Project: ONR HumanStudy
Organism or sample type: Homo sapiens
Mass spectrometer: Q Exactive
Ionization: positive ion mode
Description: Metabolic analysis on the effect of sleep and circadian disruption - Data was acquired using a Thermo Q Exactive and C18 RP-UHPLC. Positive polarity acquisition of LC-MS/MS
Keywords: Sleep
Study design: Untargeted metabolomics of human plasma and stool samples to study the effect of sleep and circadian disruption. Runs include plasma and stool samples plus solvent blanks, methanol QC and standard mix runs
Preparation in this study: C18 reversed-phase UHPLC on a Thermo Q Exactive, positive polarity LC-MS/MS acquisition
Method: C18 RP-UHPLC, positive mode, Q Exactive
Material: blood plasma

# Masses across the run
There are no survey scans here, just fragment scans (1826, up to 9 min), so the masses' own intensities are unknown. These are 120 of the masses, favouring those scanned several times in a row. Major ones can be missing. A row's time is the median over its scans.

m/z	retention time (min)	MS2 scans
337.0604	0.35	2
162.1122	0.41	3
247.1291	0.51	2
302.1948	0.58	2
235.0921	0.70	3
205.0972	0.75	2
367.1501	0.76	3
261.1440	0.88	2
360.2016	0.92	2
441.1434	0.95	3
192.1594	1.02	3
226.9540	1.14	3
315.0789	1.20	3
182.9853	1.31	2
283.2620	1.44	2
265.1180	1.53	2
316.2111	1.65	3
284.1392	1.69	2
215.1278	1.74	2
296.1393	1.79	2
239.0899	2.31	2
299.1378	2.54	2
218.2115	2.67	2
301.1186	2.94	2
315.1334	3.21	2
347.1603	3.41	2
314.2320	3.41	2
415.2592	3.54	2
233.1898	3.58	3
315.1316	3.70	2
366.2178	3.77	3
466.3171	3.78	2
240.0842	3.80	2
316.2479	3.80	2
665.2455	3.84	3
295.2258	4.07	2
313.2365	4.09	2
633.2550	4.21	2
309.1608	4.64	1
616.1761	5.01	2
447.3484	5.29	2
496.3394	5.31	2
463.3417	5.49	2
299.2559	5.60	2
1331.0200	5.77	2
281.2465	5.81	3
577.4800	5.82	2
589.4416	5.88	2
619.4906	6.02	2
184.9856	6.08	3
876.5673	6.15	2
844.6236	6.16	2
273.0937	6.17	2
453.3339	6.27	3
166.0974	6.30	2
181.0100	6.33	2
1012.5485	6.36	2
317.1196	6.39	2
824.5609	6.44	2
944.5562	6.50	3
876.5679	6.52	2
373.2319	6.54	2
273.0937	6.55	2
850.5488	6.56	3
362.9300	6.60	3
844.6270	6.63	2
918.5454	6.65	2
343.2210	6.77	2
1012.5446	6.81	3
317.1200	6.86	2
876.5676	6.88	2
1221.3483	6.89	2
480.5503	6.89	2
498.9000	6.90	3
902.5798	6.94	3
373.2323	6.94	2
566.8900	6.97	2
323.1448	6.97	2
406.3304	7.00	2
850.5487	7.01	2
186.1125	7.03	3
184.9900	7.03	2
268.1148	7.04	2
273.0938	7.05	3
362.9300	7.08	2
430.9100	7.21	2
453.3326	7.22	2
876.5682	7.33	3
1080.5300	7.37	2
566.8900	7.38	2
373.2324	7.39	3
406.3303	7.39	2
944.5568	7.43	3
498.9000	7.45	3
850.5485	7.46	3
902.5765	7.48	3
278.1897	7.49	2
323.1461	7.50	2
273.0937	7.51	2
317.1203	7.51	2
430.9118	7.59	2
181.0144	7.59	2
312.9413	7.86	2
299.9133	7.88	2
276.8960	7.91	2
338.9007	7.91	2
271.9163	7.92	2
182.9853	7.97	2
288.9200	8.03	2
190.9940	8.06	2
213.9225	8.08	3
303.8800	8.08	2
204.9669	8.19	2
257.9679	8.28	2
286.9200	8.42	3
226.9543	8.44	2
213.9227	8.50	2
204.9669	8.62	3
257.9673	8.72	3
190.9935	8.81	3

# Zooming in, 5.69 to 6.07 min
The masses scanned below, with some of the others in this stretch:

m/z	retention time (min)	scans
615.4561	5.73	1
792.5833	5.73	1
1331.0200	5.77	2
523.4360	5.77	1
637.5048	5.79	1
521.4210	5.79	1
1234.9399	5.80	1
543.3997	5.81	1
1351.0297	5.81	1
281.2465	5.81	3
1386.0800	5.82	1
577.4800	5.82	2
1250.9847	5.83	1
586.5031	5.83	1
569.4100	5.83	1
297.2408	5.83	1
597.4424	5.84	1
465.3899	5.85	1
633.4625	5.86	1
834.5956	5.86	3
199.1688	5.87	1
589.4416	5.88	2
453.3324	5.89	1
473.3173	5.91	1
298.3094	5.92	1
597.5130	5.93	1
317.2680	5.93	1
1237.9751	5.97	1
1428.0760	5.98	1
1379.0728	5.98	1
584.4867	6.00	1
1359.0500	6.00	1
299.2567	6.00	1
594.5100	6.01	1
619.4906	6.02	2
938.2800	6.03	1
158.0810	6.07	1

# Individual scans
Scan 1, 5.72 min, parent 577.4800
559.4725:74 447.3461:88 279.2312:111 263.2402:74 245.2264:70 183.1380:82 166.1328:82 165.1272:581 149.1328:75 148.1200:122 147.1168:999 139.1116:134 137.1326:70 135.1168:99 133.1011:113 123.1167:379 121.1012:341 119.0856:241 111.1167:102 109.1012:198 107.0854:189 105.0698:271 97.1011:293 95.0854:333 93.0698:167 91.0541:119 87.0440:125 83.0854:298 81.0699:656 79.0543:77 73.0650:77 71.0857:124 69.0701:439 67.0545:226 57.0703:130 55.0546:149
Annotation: A weak lead: FA 36:3;O4, C36H66O6, [M+H-H2O]+. A better scan would help confirm this. Confidence 0.56.
Peak formulas, by exact mass:
m/z 55.0546 C4H7+
m/z 57.0703 C4H9+
m/z 67.0545 C5H7+
m/z 69.0701 C5H9+
m/z 71.0857 C5H11+
m/z 73.0650 C4H9O+
m/z 79.0543 C6H7+
m/z 81.0699 C6H9+
m/z 83.0854 C6H11+
m/z 87.0440 C4H7O2+
m/z 91.0541 C7H7+
m/z 93.0698 C7H9+
m/z 95.0854 C7H11+
m/z 97.1011 C7H13+
m/z 105.0698 C8H9+
m/z 107.0854 C8H11+
m/z 109.1012 C8H13+
m/z 111.1167 C8H15+
m/z 119.0856 C9H11+
m/z 121.1012 C9H13+
m/z 123.1167 C9H15+
m/z 133.1011 C10H13+
m/z 135.1168 C10H15+
m/z 137.1326 C10H17+
m/z 139.1116 C9H15O+
m/z 147.1168 C11H15+
m/z 149.1328 C11H17+
m/z 165.1272 C11H17O+
m/z 183.1380 C11H19O2+
m/z 245.2264 C18H29+
m/z 279.2312 C18H31O2+
m/z 447.3461 C28H47O4+
m/z 559.4725 C36H63O4+

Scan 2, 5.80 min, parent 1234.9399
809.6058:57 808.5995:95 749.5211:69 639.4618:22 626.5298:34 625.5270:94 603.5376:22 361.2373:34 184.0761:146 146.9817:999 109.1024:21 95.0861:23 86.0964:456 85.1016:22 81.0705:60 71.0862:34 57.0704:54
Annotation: Fragments with one fitting formula: 86.0964 C5H12N+, 81.0705 C6H9+, 57.0704 C4H9+.

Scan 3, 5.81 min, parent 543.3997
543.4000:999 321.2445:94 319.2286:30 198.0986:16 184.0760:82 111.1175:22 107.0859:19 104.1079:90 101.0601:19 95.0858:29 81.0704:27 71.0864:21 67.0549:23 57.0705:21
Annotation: Fragments with one fitting formula: 111.1175 C8H15+, 107.0859 C8H11+, 104.1079 C5H14NO+, 101.0601 C5H9O2+, 95.0858 C7H11+, 81.0704 C6H9+, 71.0864 C5H11+, 67.0549 C5H7+, 57.0705 C4H9+. Possible markers: 104.1079 (choline).

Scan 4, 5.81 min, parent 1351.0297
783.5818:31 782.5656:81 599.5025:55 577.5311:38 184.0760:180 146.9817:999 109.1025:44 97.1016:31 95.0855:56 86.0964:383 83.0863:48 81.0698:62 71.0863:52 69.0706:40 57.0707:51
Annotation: Fragments with one fitting formula: 95.0855 C7H11+, 86.0964 C5H12N+, 81.0698 C6H9+, 71.0863 C5H11+, 57.0707 C4H9+.

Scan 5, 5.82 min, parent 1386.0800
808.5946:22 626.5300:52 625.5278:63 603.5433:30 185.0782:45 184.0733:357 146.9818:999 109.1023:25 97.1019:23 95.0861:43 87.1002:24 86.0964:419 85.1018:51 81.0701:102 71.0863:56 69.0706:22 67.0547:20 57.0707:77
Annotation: Fragments with one fitting formula: 86.0964 C5H12N+, 85.1018 C6H13+, 81.0701 C6H9+, 71.0863 C5H11+, 57.0707 C4H9+.

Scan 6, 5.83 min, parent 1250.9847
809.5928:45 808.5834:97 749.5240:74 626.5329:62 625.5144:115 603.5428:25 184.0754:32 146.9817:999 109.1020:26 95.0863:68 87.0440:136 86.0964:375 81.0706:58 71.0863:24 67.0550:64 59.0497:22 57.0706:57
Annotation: Fragments with one fitting formula: 95.0863 C7H11+, 87.0440 C4H7O2+, 86.0964 C5H12N+, 81.0706 C6H9+, 67.0550 C5H7+, 57.0706 C4H9+.

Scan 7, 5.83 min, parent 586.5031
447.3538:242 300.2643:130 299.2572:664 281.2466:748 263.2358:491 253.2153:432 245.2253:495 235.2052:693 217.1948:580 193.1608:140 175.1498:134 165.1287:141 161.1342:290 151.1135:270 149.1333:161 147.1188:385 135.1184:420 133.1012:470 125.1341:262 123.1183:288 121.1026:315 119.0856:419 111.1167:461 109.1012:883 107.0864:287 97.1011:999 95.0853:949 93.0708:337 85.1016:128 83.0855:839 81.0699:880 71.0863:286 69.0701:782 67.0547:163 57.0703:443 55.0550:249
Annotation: Ion formula probably C34H68NO6+. Confidence 0.68.
Peak formulas, by exact mass:
m/z 55.0550 C4H7+
m/z 57.0703 C4H9+
m/z 67.0547 C5H7+
m/z 69.0701 C5H9+
m/z 71.0863 C5H11+
m/z 81.0699 C6H9+
m/z 83.0855 C6H11+
m/z 85.1016 C6H13+
m/z 93.0708 C7H9+
m/z 95.0853 C7H11+
m/z 97.1011 C7H13+
m/z 107.0864 C8H11+
m/z 109.1012 C8H13+
m/z 111.1167 C8H15+
m/z 119.0856 C9H11+
m/z 133.1012 C10H13+
m/z 149.1333 C11H17+
m/z 217.1948 C16H25+
m/z 235.2052 C16H27O+
m/z 245.2253 C18H29+
m/z 253.2153 C16H29O2+
m/z 263.2358 C18H31O+
m/z 281.2466 C18H33O2+
m/z 299.2572 C18H35O3+

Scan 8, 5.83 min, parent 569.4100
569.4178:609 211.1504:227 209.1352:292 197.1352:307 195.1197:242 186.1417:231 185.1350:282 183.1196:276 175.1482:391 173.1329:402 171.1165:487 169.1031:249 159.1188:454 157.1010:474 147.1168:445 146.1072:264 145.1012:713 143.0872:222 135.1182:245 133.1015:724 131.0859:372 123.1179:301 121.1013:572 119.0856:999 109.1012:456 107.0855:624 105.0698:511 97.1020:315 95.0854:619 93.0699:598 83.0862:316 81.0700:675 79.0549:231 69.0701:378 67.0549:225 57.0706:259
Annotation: Fragments with one fitting formula: 173.1329 C13H17+, 171.1165 C13H15+, 157.1010 C12H13+, 147.1168 C11H15+, 145.1012 C11H13+, 133.1015 C10H13+, 131.0859 C10H11+, 121.1013 C9H13+, 119.0856 C9H11+, 109.1012 C8H13+, 107.0855 C8H11+, 105.0698 C8H9+, 97.1020 C7H13+, 95.0854 C7H11+, 93.0699 C7H9+, 83.0862 C6H11+, 81.0700 C6H9+, 79.0549 C6H7+, 69.0701 C5H9+, 67.0549 C5H7+, 57.0706 C4H9+. Candidate ion formulas, none certain: C38H53N2O2+ 0.13.

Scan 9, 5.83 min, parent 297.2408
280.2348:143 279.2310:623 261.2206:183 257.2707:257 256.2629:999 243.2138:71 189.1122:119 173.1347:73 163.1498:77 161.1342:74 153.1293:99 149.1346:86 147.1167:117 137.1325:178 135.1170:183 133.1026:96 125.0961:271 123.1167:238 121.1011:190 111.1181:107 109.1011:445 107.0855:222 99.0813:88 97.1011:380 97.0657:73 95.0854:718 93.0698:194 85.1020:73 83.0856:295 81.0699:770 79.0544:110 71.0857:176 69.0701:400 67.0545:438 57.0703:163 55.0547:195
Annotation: The ion is C18H33O3+. Confidence 1.00.
Peak formulas, by exact mass:
m/z 55.0547 C4H7+
m/z 57.0703 C4H9+
m/z 67.0545 C5H7+
m/z 69.0701 C5H9+
m/z 71.0857 C5H11+
m/z 79.0544 C6H7+
m/z 81.0699 C6H9+
m/z 83.0856 C6H11+
m/z 85.1020 C6H13+
m/z 93.0698 C7H9+
m/z 95.0854 C7H11+
m/z 97.0657 C6H9O+
m/z 97.1011 C7H13+
m/z 99.0813 C6H11O+
m/z 107.0855 C8H11+
m/z 109.1011 C8H13+
m/z 121.1011 C9H13+
m/z 123.1167 C9H15+
m/z 125.0961 C8H13O+
m/z 135.1170 C10H15+
m/z 137.1325 C10H17+
m/z 147.1167 C11H15+
m/z 261.2206 C18H29O+
m/z 279.2310 C18H31O2+

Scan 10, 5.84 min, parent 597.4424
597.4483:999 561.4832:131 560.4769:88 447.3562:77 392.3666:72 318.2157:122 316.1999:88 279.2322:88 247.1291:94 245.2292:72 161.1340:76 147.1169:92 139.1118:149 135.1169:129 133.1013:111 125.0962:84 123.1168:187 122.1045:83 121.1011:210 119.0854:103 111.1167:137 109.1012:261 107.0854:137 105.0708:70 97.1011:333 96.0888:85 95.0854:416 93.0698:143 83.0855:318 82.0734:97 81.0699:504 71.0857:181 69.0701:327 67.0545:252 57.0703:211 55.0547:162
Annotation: Fragments with one fitting formula: 147.1169 C11H15+, 135.1169 C10H15+, 133.1013 C10H13+, 123.1168 C9H15+, 121.1011 C9H13+, 119.0854 C9H11+, 111.1167 C8H15+, 109.1012 C8H13+, 107.0854 C8H11+, 105.0708 C8H9+, 97.1011 C7H13+, 95.0854 C7H11+, 93.0698 C7H9+, 83.0855 C6H11+, 81.0699 C6H9+, 71.0857 C5H11+, 69.0701 C5H9+, 67.0545 C5H7+, 57.0703 C4H9+, 55.0547 C4H7+.

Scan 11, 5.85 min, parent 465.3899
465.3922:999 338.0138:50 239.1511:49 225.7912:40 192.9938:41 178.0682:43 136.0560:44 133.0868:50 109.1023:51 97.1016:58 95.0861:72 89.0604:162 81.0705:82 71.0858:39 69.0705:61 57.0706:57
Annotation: Ion C27H54NaO4+, likely [M+Na]+ of C27H54O4; structure open. Confidence 0.83. Likely class: Fatty Acyls. This ion alone may not settle the call.
Peak formulas, by exact mass:
m/z 57.0706 C4H9+
m/z 69.0705 C5H9+
m/z 71.0858 C5H11+
m/z 81.0705 C6H9+
m/z 95.0861 C7H11+
m/z 97.1016 C7H13+
m/z 465.3922 C27H54NaO4+ (precursor)

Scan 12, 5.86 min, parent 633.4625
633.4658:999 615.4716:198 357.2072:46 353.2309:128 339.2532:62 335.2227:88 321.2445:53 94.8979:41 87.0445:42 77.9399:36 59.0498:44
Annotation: Fragments with one fitting formula: 87.0445 C4H7O2+, 59.0498 C3H7O+.

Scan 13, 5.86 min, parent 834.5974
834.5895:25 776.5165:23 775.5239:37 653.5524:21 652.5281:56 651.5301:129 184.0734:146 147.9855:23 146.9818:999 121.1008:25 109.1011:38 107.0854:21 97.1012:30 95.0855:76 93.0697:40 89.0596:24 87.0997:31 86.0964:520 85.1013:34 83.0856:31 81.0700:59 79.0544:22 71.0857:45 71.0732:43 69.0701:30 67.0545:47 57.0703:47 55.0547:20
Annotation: Ion C46H86NNaO8P+, likely [M+Na]+ of C46H86NO8P; structure open. Confidence 0.83. Likely class: Glycerophospholipids.
Peak formulas, by exact mass:
m/z 57.0703 C4H9+
m/z 67.0545 C5H7+
m/z 71.0857 C5H11+
m/z 81.0700 C6H9+
m/z 86.0964 C5H12N+
m/z 93.0697 C7H9+
m/z 95.0855 C7H11+
m/z 146.9818 C2H5NaO4P+
m/z 834.5895 C46H86NNaO8P+ (precursor)

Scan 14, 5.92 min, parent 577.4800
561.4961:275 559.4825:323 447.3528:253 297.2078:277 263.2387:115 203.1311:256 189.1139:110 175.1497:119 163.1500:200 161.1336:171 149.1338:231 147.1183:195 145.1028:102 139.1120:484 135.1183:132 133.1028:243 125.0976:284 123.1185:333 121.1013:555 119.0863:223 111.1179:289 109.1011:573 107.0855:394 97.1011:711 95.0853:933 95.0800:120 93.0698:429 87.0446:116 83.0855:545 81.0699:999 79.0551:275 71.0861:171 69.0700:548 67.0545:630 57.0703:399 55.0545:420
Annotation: Ion formula probably C36H65O5+.
Peak formulas, by exact mass:
m/z 55.0545 C4H7+
m/z 57.0703 C4H9+
m/z 67.0545 C5H7+
m/z 69.0700 C5H9+
m/z 71.0861 C5H11+
m/z 79.0551 C6H7+
m/z 81.0699 C6H9+
m/z 83.0855 C6H11+
m/z 87.0446 C4H7O2+
m/z 93.0698 C7H9+
m/z 95.0853 C7H11+
m/z 97.1011 C7H13+
m/z 107.0855 C8H11+
m/z 109.1011 C8H13+
m/z 119.0863 C9H11+
m/z 121.1013 C9H13+
m/z 139.1120 C9H15O+
m/z 297.2078 C17H29O4+

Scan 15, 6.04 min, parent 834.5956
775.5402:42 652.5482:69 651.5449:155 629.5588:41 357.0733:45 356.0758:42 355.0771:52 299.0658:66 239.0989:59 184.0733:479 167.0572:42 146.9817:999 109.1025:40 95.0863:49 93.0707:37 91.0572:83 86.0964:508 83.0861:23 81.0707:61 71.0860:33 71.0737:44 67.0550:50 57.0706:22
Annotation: The ion is C48H85NO8P+. Confidence 0.93. Likely class: Glycerophospholipids. A better scan would help confirm this.
Peak formulas, by exact mass:
m/z 67.0550 C5H7+
m/z 81.0707 C6H9+
m/z 86.0964 C5H12N+
m/z 95.0863 C7H11+
m/z 184.0733 C5H15NO4P+
m/z 357.0733 C15H18O8P+
m/z 651.5449 C40H76O4P+

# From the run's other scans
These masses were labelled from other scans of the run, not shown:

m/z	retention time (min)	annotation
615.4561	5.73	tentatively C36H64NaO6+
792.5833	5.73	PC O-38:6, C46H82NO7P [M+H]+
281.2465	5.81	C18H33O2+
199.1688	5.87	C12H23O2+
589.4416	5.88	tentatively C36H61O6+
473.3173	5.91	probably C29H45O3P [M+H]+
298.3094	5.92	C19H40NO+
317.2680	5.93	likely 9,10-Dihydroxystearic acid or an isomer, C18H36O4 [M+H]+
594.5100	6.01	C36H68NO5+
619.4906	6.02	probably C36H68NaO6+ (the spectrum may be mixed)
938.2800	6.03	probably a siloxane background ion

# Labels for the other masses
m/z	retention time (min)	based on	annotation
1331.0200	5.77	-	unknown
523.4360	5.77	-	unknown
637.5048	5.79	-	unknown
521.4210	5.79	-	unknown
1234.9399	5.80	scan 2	unknown
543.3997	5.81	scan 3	unknown
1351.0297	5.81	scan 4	unknown
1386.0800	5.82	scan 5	unknown
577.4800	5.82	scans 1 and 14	tentatively FA 36:3;O4, C36H66O6 [M+H-H2O]+
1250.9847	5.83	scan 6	unknown
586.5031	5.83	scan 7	tentatively C34H68NO6+
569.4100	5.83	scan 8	unknown
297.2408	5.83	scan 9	C18H33O3+
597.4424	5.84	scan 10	unknown
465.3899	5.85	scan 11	probably C27H54O4 [M+Na]+
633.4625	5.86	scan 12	unknown
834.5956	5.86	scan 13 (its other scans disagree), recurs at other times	probably C46H86NO8P [M+Na]+ (perhaps background, or a peak's tail)
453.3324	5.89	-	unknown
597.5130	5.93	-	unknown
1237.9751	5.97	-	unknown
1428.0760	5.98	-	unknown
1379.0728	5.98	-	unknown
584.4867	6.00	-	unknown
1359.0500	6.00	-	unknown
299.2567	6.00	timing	probably [M+H-H2O]+ of the molecule that gives 317.2680 (likely 9,10-Dihydroxystearic acid or an isomer)
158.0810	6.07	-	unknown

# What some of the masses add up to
- At 5.93 min, 2 masses probably come from one molecule, likely 9,10-Dihydroxystearic acid or an isomer (C18H36O4): 317.2680 [M+H]+ and 299.2567 [M+H-H2O]+.